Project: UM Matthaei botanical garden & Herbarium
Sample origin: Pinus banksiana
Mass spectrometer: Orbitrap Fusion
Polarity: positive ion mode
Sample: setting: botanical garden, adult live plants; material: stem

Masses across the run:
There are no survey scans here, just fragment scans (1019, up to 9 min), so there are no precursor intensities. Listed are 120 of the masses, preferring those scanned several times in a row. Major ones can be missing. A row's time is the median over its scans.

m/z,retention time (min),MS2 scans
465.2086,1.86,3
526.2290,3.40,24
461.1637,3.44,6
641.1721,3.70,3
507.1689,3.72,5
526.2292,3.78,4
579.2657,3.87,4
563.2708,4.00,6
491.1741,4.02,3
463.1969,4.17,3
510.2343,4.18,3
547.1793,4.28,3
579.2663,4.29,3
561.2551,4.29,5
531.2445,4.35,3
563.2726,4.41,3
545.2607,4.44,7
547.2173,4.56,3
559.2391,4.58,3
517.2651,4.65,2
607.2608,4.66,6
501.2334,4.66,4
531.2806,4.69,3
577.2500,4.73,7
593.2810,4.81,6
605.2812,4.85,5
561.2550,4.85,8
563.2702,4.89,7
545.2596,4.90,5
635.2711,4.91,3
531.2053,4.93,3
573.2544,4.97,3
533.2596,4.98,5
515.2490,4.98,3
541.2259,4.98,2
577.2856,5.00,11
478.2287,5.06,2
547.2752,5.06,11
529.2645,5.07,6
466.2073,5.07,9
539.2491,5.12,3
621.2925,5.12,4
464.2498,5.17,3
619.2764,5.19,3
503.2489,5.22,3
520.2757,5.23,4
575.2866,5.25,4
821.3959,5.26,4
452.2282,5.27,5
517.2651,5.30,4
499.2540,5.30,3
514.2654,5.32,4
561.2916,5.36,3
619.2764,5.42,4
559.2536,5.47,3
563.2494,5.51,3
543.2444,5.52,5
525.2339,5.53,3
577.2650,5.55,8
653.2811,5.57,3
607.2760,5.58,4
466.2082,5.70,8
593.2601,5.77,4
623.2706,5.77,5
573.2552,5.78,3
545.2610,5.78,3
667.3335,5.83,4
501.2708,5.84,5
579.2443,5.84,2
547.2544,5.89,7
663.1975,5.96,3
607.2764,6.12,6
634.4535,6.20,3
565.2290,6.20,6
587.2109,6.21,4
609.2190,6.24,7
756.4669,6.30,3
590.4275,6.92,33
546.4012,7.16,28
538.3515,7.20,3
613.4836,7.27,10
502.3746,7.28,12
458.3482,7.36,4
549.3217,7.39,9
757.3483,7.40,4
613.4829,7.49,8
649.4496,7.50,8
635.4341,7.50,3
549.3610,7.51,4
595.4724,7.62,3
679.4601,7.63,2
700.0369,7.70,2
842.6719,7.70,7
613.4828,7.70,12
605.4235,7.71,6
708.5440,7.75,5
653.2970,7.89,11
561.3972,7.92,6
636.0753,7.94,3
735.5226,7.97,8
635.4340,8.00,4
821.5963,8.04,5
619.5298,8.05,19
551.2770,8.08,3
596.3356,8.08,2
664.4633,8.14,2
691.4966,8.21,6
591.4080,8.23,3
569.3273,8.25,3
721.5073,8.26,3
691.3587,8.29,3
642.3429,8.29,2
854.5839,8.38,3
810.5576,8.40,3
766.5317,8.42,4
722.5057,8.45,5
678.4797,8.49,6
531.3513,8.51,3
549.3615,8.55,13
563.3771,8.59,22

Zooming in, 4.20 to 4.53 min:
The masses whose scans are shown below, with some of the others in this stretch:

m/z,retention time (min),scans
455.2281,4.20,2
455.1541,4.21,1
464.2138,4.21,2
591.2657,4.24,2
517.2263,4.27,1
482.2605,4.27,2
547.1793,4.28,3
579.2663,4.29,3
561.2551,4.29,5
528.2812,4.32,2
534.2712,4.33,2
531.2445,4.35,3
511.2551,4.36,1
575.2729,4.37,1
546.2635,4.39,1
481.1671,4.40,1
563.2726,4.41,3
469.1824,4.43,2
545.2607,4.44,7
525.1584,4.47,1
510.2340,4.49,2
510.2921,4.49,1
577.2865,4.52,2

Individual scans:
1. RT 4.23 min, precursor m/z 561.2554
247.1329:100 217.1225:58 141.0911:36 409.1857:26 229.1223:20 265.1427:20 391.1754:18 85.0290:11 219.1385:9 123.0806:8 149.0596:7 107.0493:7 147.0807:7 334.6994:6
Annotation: Likely formula C26H40O13 ([M+H]+, ion C26H41O13+).
Peak assignments: 409.1857 C21H29O8+ loss of C5H12O5; 265.1427 C15H21O4+; 247.1329 C15H19O3+; 229.1223 C15H17O2+; 219.1385 C14H19O2+; 217.1225 C14H17O2+; 149.0596 C9H9O2+; 147.0807 C10H11O+; 141.0911 C8H13O2+; 123.0806 C8H11O+; 107.0493 C7H7O+; 85.0290 C4H5O2+

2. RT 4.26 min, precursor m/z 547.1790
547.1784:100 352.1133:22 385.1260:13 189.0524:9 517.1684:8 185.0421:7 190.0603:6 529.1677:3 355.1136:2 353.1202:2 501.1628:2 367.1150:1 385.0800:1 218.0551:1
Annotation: Likely formula C25H32O12 ([M+Na]+, ion C25H32NaO12+).
Ranked candidates for C25H32O12 [M+Na]+: COc1cc(C(=O)C(CO)Oc2ccc(CCCO)cc2OC2OC(CO)C(O)C(O)C2O)ccc1O (in silico): 0.17; something else: 0.83
Peak assignments: 547.1784 C25H32NaO12+ precursor; 529.1677 C25H30NaO11+ loss of H2O; 517.1684 C24H30NaO11+ loss of CH2O; 385.1260 C19H22NaO7+ loss of C6H10O5; 367.1150 C19H20NaO6+ loss of C6H12O6; 353.1202 C15H22NaO8+ loss of C10H10O4; 352.1133 C15H21NaO8+•; 190.0603 C9H11NaO3+•; 189.0524 C9H10NaO3+; 185.0421 C6H10NaO5+

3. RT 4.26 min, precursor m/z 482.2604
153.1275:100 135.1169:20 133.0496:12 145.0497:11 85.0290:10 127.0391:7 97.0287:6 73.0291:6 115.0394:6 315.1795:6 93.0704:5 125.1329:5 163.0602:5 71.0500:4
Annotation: Likely formula C21H36O11 ([M+NH4]+, ion C21H40NO11+).
Peak assignments: 315.1795 C16H27O6+ loss of C5H13NO5; 163.0602 C6H11O5+; 153.1275 C10H17O+; 145.0497 C6H9O4+; 135.1169 C10H15+; 133.0496 C5H9O4+; 127.0391 C6H7O3+; 125.1329 C9H17+; 115.0394 C5H7O3+; 97.0287 C5H5O2+; 93.0704 C7H9+; 85.0290 C4H5O2+; 73.0291 C3H5O2+; 71.0500 C4H7O+

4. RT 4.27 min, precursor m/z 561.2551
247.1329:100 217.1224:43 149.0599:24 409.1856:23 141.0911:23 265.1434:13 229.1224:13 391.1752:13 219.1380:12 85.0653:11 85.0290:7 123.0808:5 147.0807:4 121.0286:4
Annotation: Likely formula C26H40O13 ([M+H]+, ion C26H41O13+).
Peak assignments: 409.1856 C21H29O8+ loss of C5H12O5; 265.1434 C15H21O4+; 247.1329 C15H19O3+; 229.1224 C15H17O2+; 219.1380 C14H19O2+; 217.1224 C14H17O2+; 149.0599 C9H9O2+; 147.0807 C10H11O+; 141.0911 C8H13O2+; 123.0808 C8H11O+; 121.0286 C7H5O2+; 85.0653 C5H9O+; 85.0290 C4H5O2+

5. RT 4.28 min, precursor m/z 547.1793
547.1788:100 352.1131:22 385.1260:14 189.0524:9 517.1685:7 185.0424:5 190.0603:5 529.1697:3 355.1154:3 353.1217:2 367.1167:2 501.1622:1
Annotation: Likely formula C25H32O12 ([M+Na]+, ion C25H32NaO12+).
Ranked candidates for C25H32O12 [M+Na]+: COc1cc(C(=O)C(CO)Oc2ccc(CCCO)cc2OC2OC(CO)C(O)C(O)C2O)ccc1O (in silico): 0.17; something else: 0.83
Peak assignments: 547.1788 C25H32NaO12+ precursor; 529.1697 C25H30NaO11+ loss of H2O; 517.1685 C24H30NaO11+ loss of CH2O; 385.1260 C19H22NaO7+ loss of C6H10O5; 367.1167 C19H20NaO6+ loss of C6H12O6; 355.1154 C18H20NaO6+ loss of C7H12O6; 352.1131 C15H21NaO8+•; 190.0603 C9H11NaO3+•; 189.0524 C9H10NaO3+; 185.0424 C6H10NaO5+

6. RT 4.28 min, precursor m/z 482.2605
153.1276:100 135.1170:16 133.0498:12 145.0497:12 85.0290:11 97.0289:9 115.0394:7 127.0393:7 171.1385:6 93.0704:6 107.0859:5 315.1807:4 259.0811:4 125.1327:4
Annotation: Likely formula C21H36O11 ([M+NH4]+, ion C21H40NO11+).
Ranked candidates for C21H36O11 [M+NH4]+: C=CC1(C)CCC(C(C)(C)OC2OC(COC3OCC(O)(CO)C3O)C(O)C(O)C2O)O1: 0.13; CC1(C)C2CCC(O)(COC3OC(COC4OCC(O)(CO)C4O)C(O)C(O)C3O)C1C2: 0.04; CC1(C)OC2(C)CCC1CC2OC1OC(COC2OCC(O)(CO)C2O)C(O)C(O)C1O: 0.04; Linalool oxide D 3-[apiosyl-(1->6)-glucoside], C=CC1(C)CCC(OC2OC(COC3OCC(O)(CO)C3O)C(O)C(O)C2O)C(C)(C)O1: 0.04; something else: 0.75
Peak assignments: 315.1807 C16H27O6+ loss of C5H13NO5; 259.0811 C11H15O7+; 171.1385 C10H19O2+; 153.1276 C10H17O+; 145.0497 C6H9O4+; 135.1170 C10H15+; 133.0498 C5H9O4+; 127.0393 C6H7O3+; 125.1327 C9H17+; 115.0394 C5H7O3+; 107.0859 C8H11+; 97.0289 C5H5O2+; 93.0704 C7H9+; 85.0290 C4H5O2+

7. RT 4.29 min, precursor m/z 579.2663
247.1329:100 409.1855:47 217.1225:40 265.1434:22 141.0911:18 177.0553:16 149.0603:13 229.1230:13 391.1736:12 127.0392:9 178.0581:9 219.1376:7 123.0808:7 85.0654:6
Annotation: Tentative composition C27H39N4O10+. The call may need more than this one scan.
Peak assignments: 409.1855 C21H29O8+ loss of C6H10N4O2; 265.1434 C15H21O4+; 247.1329 C15H19O3+; 229.1230 C15H17O2+; 219.1376 C14H19O2+; 217.1225 C14H17O2+; 177.0553 C10H9O3+; 149.0603 C9H9O2+; 141.0911 C8H13O2+; 127.0392 C6H7O3+; 123.0808 C8H11O+; 85.0654 C5H9O+

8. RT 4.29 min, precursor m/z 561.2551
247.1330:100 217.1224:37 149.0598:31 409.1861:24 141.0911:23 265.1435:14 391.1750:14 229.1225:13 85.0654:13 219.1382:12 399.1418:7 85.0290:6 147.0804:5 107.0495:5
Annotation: Likely formula C26H40O13 ([M+H]+, ion C26H41O13+).
Peak assignments: 409.1861 C21H29O8+ loss of C5H12O5; 265.1435 C15H21O4+; 247.1330 C15H19O3+; 229.1225 C15H17O2+; 219.1382 C14H19O2+; 217.1224 C14H17O2+; 149.0598 C9H9O2+; 147.0804 C10H11O+; 141.0911 C8H13O2+; 107.0495 C7H7O+; 85.0654 C5H9O+; 85.0290 C4H5O2+

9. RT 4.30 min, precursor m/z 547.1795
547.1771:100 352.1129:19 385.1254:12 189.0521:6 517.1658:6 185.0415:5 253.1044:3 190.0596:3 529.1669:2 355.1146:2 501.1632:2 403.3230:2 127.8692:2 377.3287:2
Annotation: Likely formula C25H32O12 ([M+Na]+, ion C25H32NaO12+).
Ranked candidates for C25H32O12 [M+Na]+: COc1cc(C(=O)C(CO)Oc2ccc(CCCO)cc2OC2OC(CO)C(O)C(O)C2O)ccc1O (in silico): 0.17; something else: 0.83
Peak assignments: 547.1771 C25H32NaO12+ precursor; 529.1669 C25H30NaO11+ loss of H2O; 517.1658 C24H30NaO11+ loss of CH2O; 385.1254 C19H22NaO7+ loss of C6H10O5; 355.1146 C18H20NaO6+ loss of C7H12O6; 352.1129 C15H21NaO8+•; 253.1044 C11H18NaO5+; 190.0596 C9H11NaO3+•; 189.0521 C9H10NaO3+; 185.0415 C6H10NaO5+

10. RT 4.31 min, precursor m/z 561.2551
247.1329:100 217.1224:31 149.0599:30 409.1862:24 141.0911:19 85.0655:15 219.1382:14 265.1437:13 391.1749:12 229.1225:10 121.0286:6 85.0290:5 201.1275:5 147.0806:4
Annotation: Likely formula C26H40O13 ([M+H]+, ion C26H41O13+).
Peak assignments: 409.1862 C21H29O8+ loss of C5H12O5; 265.1437 C15H21O4+; 247.1329 C15H19O3+; 229.1225 C15H17O2+; 219.1382 C14H19O2+; 217.1224 C14H17O2+; 201.1275 C14H17O+; 149.0599 C9H9O2+; 147.0806 C10H11O+; 141.0911 C8H13O2+; 121.0286 C7H5O2+; 85.0655 C5H9O+; 85.0290 C4H5O2+

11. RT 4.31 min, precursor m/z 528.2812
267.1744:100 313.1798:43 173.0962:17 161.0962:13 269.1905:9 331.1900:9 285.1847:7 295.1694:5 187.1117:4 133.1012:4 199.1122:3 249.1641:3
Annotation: Likely formula C26H38O10 ([M+NH4]+, ion C26H42NO10+).
Peak assignments: 331.1900 C20H27O4+ loss of C6H15NO6; 285.1847 C19H25O2+; 269.1905 C19H25O+; 267.1744 C19H23O+; 187.1117 C13H15O+; 173.0962 C12H13O+; 161.0962 C11H13O+

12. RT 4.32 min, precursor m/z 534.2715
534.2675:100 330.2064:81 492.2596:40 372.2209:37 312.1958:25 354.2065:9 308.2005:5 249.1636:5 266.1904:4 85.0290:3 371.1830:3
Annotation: Likely formula C28H39NO9 ([M+H]+, ion C28H40NO9+).
Peak assignments: 534.2675 C28H40NO9+ precursor; 492.2596 C26H38NO8+ loss of C2H2O; 354.2065 C22H28NO3+ loss of C6H12O6; 330.2064 C20H28NO3+; 312.1958 C20H26NO2+; 308.2005 C21H26NO+; 266.1904 C19H24N+; 249.1636 C19H21+

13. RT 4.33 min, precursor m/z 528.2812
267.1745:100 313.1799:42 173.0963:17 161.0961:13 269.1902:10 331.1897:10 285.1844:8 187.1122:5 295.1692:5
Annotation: Likely formula C26H38O10 ([M+NH4]+, ion C26H42NO10+).
Peak assignments: 331.1897 C20H27O4+ loss of C6H15NO6; 285.1844 C19H25O2+; 269.1902 C19H25O+; 267.1745 C19H23O+; 187.1122 C13H15O+; 173.0963 C12H13O+; 161.0961 C11H13O+

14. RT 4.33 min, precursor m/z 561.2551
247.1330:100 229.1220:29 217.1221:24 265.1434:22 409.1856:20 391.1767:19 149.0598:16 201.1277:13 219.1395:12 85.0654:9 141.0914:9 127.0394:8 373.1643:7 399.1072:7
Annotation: Likely formula C26H40O13 ([M+H]+, ion C26H41O13+).
Peak assignments: 409.1856 C21H29O8+ loss of C5H12O5; 265.1434 C15H21O4+; 247.1330 C15H19O3+; 229.1220 C15H17O2+; 217.1221 C14H17O2+; 201.1277 C14H17O+; 149.0598 C9H9O2+; 141.0914 C8H13O2+; 127.0394 C6H7O3+; 85.0654 C5H9O+

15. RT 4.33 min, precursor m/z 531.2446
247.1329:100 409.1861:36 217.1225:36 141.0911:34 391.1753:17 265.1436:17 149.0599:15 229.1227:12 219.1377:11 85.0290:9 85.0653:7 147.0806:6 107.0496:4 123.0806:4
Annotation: Likely formula C25H38O12 ([M+H]+, ion C25H39O12+).
Peak assignments: 409.1861 C21H29O8+ loss of C4H10O4; 265.1436 C15H21O4+; 247.1329 C15H19O3+; 229.1227 C15H17O2+; 219.1377 C14H19O2+; 217.1225 C14H17O2+; 149.0599 C9H9O2+; 147.0806 C10H11O+; 141.0911 C8H13O2+; 123.0806 C8H11O+; 107.0496 C7H7O+; 85.0653 C5H9O+; 85.0290 C4H5O2+

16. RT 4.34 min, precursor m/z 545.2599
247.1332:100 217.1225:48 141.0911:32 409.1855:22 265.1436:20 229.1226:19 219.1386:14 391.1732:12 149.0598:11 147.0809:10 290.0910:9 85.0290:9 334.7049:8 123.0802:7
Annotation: Likely formula C26H40O12 ([M+H]+, ion C26H41O12+).
Peak assignments: 409.1855 C21H29O8+ loss of C5H12O4; 265.1436 C15H21O4+; 247.1332 C15H19O3+; 229.1226 C15H17O2+; 219.1386 C14H19O2+; 217.1225 C14H17O2+; 149.0598 C9H9O2+; 147.0809 C10H11O+; 141.0911 C8H13O2+; 123.0802 C8H11O+; 85.0290 C4H5O2+

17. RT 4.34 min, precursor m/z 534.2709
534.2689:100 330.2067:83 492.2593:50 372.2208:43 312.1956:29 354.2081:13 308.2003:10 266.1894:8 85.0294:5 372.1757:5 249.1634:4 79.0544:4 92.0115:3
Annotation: Likely formula C28H39NO9 ([M+H]+, ion C28H40NO9+).
Peak assignments: 534.2689 C28H40NO9+ precursor; 492.2593 C26H38NO8+ loss of C2H2O; 354.2081 C22H28NO3+ loss of C6H12O6; 330.2067 C20H28NO3+; 312.1956 C20H26NO2+; 308.2003 C21H26NO+; 266.1894 C19H24N+; 249.1634 C19H21+; 85.0294 C4H5O2+; 79.0544 C6H7+

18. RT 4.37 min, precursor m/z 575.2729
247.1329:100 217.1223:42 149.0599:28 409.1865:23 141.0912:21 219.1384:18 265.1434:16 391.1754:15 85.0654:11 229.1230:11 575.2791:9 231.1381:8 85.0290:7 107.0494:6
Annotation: Small ions: 141.0912 C8H13O2+, 107.0494 C7H7O+, 85.0654 C5H9O+, 85.0290 C4H5O2+. No formula scored well. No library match.

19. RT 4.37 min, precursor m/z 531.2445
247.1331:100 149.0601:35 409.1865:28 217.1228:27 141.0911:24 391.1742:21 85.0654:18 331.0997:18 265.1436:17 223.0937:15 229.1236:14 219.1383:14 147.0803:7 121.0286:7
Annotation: Likely formula C25H38O12 ([M+H]+, ion C25H39O12+).
Peak assignments: 409.1865 C21H29O8+ loss of C4H10O4; 265.1436 C15H21O4+; 247.1331 C15H19O3+; 229.1236 C15H17O2+; 219.1383 C14H19O2+; 217.1228 C14H17O2+; 149.0601 C9H9O2+; 147.0803 C10H11O+; 141.0911 C8H13O2+; 121.0286 C7H5O2+; 85.0654 C5H9O+

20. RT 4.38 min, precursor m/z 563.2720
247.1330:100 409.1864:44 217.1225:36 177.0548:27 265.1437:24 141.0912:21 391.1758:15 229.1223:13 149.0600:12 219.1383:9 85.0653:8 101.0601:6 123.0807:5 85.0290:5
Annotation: Small ions: 141.0912 C8H13O2+, 123.0807 C8H11O+, 101.0601 C5H9O2+, 85.0653 C5H9O+. Formula candidates: C25H44N2O10P+, score 0.17; C27H39N4O9+, score 0.15. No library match.

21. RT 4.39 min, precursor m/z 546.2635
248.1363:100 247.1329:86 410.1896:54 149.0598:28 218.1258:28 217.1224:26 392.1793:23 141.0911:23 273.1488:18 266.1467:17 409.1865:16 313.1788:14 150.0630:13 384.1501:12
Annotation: The ion is C26H41O12+. What was isolated is the M+1 isotope of that ion.

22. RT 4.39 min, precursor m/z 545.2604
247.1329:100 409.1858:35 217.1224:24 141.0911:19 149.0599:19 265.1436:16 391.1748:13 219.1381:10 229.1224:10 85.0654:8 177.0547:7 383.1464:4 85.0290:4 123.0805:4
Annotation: Likely formula C26H40O12 ([M+H]+, ion C26H41O12+).
Peak assignments: 409.1858 C21H29O8+ loss of C5H12O4; 265.1436 C15H21O4+; 247.1329 C15H19O3+; 229.1224 C15H17O2+; 219.1381 C14H19O2+; 217.1224 C14H17O2+; 177.0547 C10H9O3+; 149.0599 C9H9O2+; 141.0911 C8H13O2+; 123.0805 C8H11O+; 85.0654 C5H9O+; 85.0290 C4H5O2+

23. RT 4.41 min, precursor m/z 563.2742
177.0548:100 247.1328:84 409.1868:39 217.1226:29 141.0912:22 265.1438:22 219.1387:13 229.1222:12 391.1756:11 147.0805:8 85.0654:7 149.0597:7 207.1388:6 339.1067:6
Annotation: Small ions: 141.0912 C8H13O2+, 85.0654 C5H9O+. Formula candidates: C24H43N4O9S+, score 0.09. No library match.

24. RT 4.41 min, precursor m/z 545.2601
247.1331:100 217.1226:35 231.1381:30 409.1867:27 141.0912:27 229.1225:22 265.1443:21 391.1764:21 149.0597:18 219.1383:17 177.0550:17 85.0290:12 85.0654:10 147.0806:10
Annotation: Likely formula C26H40O12 ([M+H]+, ion C26H41O12+).
Peak assignments: 409.1867 C21H29O8+ loss of C5H12O4; 265.1443 C15H21O4+; 247.1331 C15H19O3+; 231.1381 C15H19O2+; 229.1225 C15H17O2+; 219.1383 C14H19O2+; 217.1226 C14H17O2+; 177.0550 C10H9O3+; 149.0597 C9H9O2+; 147.0806 C10H11O+; 141.0912 C8H13O2+; 85.0654 C5H9O+; 85.0290 C4H5O2+

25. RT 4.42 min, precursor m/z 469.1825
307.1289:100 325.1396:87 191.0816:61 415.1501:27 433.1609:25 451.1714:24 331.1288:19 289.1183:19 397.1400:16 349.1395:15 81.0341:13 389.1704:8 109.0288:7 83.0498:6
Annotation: Tentative composition C21H29N2O10+.
Peak assignments: 451.1714 C21H27N2O9+ loss of H2O; 433.1609 C21H25N2O8+ loss of 2 H2O; 415.1501 C21H23N2O7+ loss of 3 H2O; 397.1400 C21H21N2O6+; 389.1704 C20H25N2O6+ loss of CH4O4; 349.1395 C17H21N2O6+ loss of C4H8O4; 331.1288 C17H19N2O5+ loss of C4H10O5; 325.1396 C15H21N2O6+ loss of C6H8O4; 307.1289 C15H19N2O5+ loss of C6H10O5; 289.1183 C15H17N2O4+ loss of C6H12O6; 191.0816 C10H11N2O2+; 109.0288 C6H5O2+; 83.0498 C5H7O+; 81.0341 C5H5O+

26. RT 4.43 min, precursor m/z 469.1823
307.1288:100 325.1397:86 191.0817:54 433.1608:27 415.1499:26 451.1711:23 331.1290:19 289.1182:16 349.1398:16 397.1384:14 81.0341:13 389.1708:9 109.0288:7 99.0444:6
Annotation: Tentative composition C21H29N2O10+.
Peak assignments: 451.1711 C21H27N2O9+ loss of H2O; 433.1608 C21H25N2O8+ loss of 2 H2O; 415.1499 C21H23N2O7+ loss of 3 H2O; 397.1384 C21H21N2O6+; 389.1708 C20H25N2O6+ loss of CH4O4; 349.1398 C17H21N2O6+ loss of C4H8O4; 331.1290 C17H19N2O5+ loss of C4H10O5; 325.1397 C15H21N2O6+ loss of C6H8O4; 307.1288 C15H19N2O5+ loss of C6H10O5; 289.1182 C15H17N2O4+ loss of C6H12O6; 191.0817 C10H11N2O2+; 109.0288 C6H5O2+; 99.0444 C5H7O2+; 81.0341 C5H5O+

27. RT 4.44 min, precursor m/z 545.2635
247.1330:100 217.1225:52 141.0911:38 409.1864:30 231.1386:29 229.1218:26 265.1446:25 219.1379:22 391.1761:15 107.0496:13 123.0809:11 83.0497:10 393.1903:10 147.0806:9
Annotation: Small ions: 123.0809 C8H11O+, 107.0496 C7H7O+, 83.0497 C5H7O+. No formula scored well. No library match.

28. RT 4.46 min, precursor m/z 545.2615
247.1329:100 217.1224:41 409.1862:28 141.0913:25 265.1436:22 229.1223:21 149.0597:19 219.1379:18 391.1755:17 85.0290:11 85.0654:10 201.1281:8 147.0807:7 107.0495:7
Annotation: Likely formula C26H40O12 ([M+H]+, ion C26H41O12+).
Peak assignments: 409.1862 C21H29O8+ loss of C5H12O4; 265.1436 C15H21O4+; 247.1329 C15H19O3+; 229.1223 C15H17O2+; 219.1379 C14H19O2+; 217.1224 C14H17O2+; 201.1281 C14H17O+; 149.0597 C9H9O2+; 147.0807 C10H11O+; 141.0913 C8H13O2+; 107.0495 C7H7O+; 85.0654 C5H9O+; 85.0290 C4H5O2+

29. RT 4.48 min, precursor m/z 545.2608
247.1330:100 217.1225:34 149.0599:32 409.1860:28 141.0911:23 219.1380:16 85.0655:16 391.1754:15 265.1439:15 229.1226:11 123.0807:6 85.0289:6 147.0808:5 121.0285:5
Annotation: Likely formula C26H40O12 ([M+H]+, ion C26H41O12+).
Peak assignments: 409.1860 C21H29O8+ loss of C5H12O4; 265.1439 C15H21O4+; 247.1330 C15H19O3+; 229.1226 C15H17O2+; 219.1380 C14H19O2+; 217.1225 C14H17O2+; 149.0599 C9H9O2+; 147.0808 C10H11O+; 141.0911 C8H13O2+; 123.0807 C8H11O+; 121.0285 C7H5O2+; 85.0655 C5H9O+; 85.0289 C4H5O2+

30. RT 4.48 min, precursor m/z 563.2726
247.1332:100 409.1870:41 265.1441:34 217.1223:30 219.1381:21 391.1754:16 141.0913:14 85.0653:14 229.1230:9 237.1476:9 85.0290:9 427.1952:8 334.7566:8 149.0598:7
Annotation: Small ions: 141.0913 C8H13O2+, 85.0653 C5H9O+, 85.0290 C4H5O2+. No formula scored well. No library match.

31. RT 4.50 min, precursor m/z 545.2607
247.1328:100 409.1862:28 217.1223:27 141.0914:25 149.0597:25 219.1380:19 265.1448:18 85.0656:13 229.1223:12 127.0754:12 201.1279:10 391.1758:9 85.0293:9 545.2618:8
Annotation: Likely formula C26H40O12 ([M+H]+, ion C26H41O12+).
Peak assignments: 545.2618 C26H41O12+ precursor; 409.1862 C21H29O8+ loss of C5H12O4; 265.1448 C15H21O4+; 247.1328 C15H19O3+; 229.1223 C15H17O2+; 219.1380 C14H19O2+; 217.1223 C14H17O2+; 201.1279 C14H17O+; 149.0597 C9H9O2+; 141.0914 C8H13O2+; 127.0754 C7H11O2+; 85.0656 C5H9O+; 85.0293 C4H5O2+

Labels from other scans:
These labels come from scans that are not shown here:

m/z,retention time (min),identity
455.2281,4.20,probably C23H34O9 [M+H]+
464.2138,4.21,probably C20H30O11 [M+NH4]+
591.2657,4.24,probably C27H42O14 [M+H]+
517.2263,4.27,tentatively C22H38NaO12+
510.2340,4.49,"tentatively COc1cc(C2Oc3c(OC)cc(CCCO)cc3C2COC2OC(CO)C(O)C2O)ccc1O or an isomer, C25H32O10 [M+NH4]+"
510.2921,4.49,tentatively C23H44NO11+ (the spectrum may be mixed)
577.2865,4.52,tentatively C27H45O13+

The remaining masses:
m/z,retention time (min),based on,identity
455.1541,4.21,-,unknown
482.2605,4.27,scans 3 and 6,probably C21H36O11 [M+NH4]+
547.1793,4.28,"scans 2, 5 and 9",probably C25H32O12 [M+Na]+
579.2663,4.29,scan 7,tentatively C27H39N4O10+
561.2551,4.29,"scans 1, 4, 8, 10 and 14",probably C26H40O13 [M+H]+
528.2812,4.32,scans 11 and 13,probably C26H38O10 [M+NH4]+
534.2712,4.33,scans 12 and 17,probably C28H39NO9 [M+H]+
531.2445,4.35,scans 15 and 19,probably C25H38O12 [M+H]+
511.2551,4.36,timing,probably [M+H]+ of the molecule that gives 528.2812 (C26H38O10)
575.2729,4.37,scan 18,unknown
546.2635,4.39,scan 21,perhaps an isotope peak of C26H41O12+
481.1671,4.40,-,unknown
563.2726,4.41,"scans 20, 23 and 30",unknown
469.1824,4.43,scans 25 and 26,tentatively C21H29N2O10+
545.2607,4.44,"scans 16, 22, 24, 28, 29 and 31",probably C26H40O12 [M+H]+
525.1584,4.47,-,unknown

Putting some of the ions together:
- At 4.32 min, 2 masses probably come from one molecule, C26H38O10: 528.2812 [M+NH4]+ and 511.2551 [M+H]+.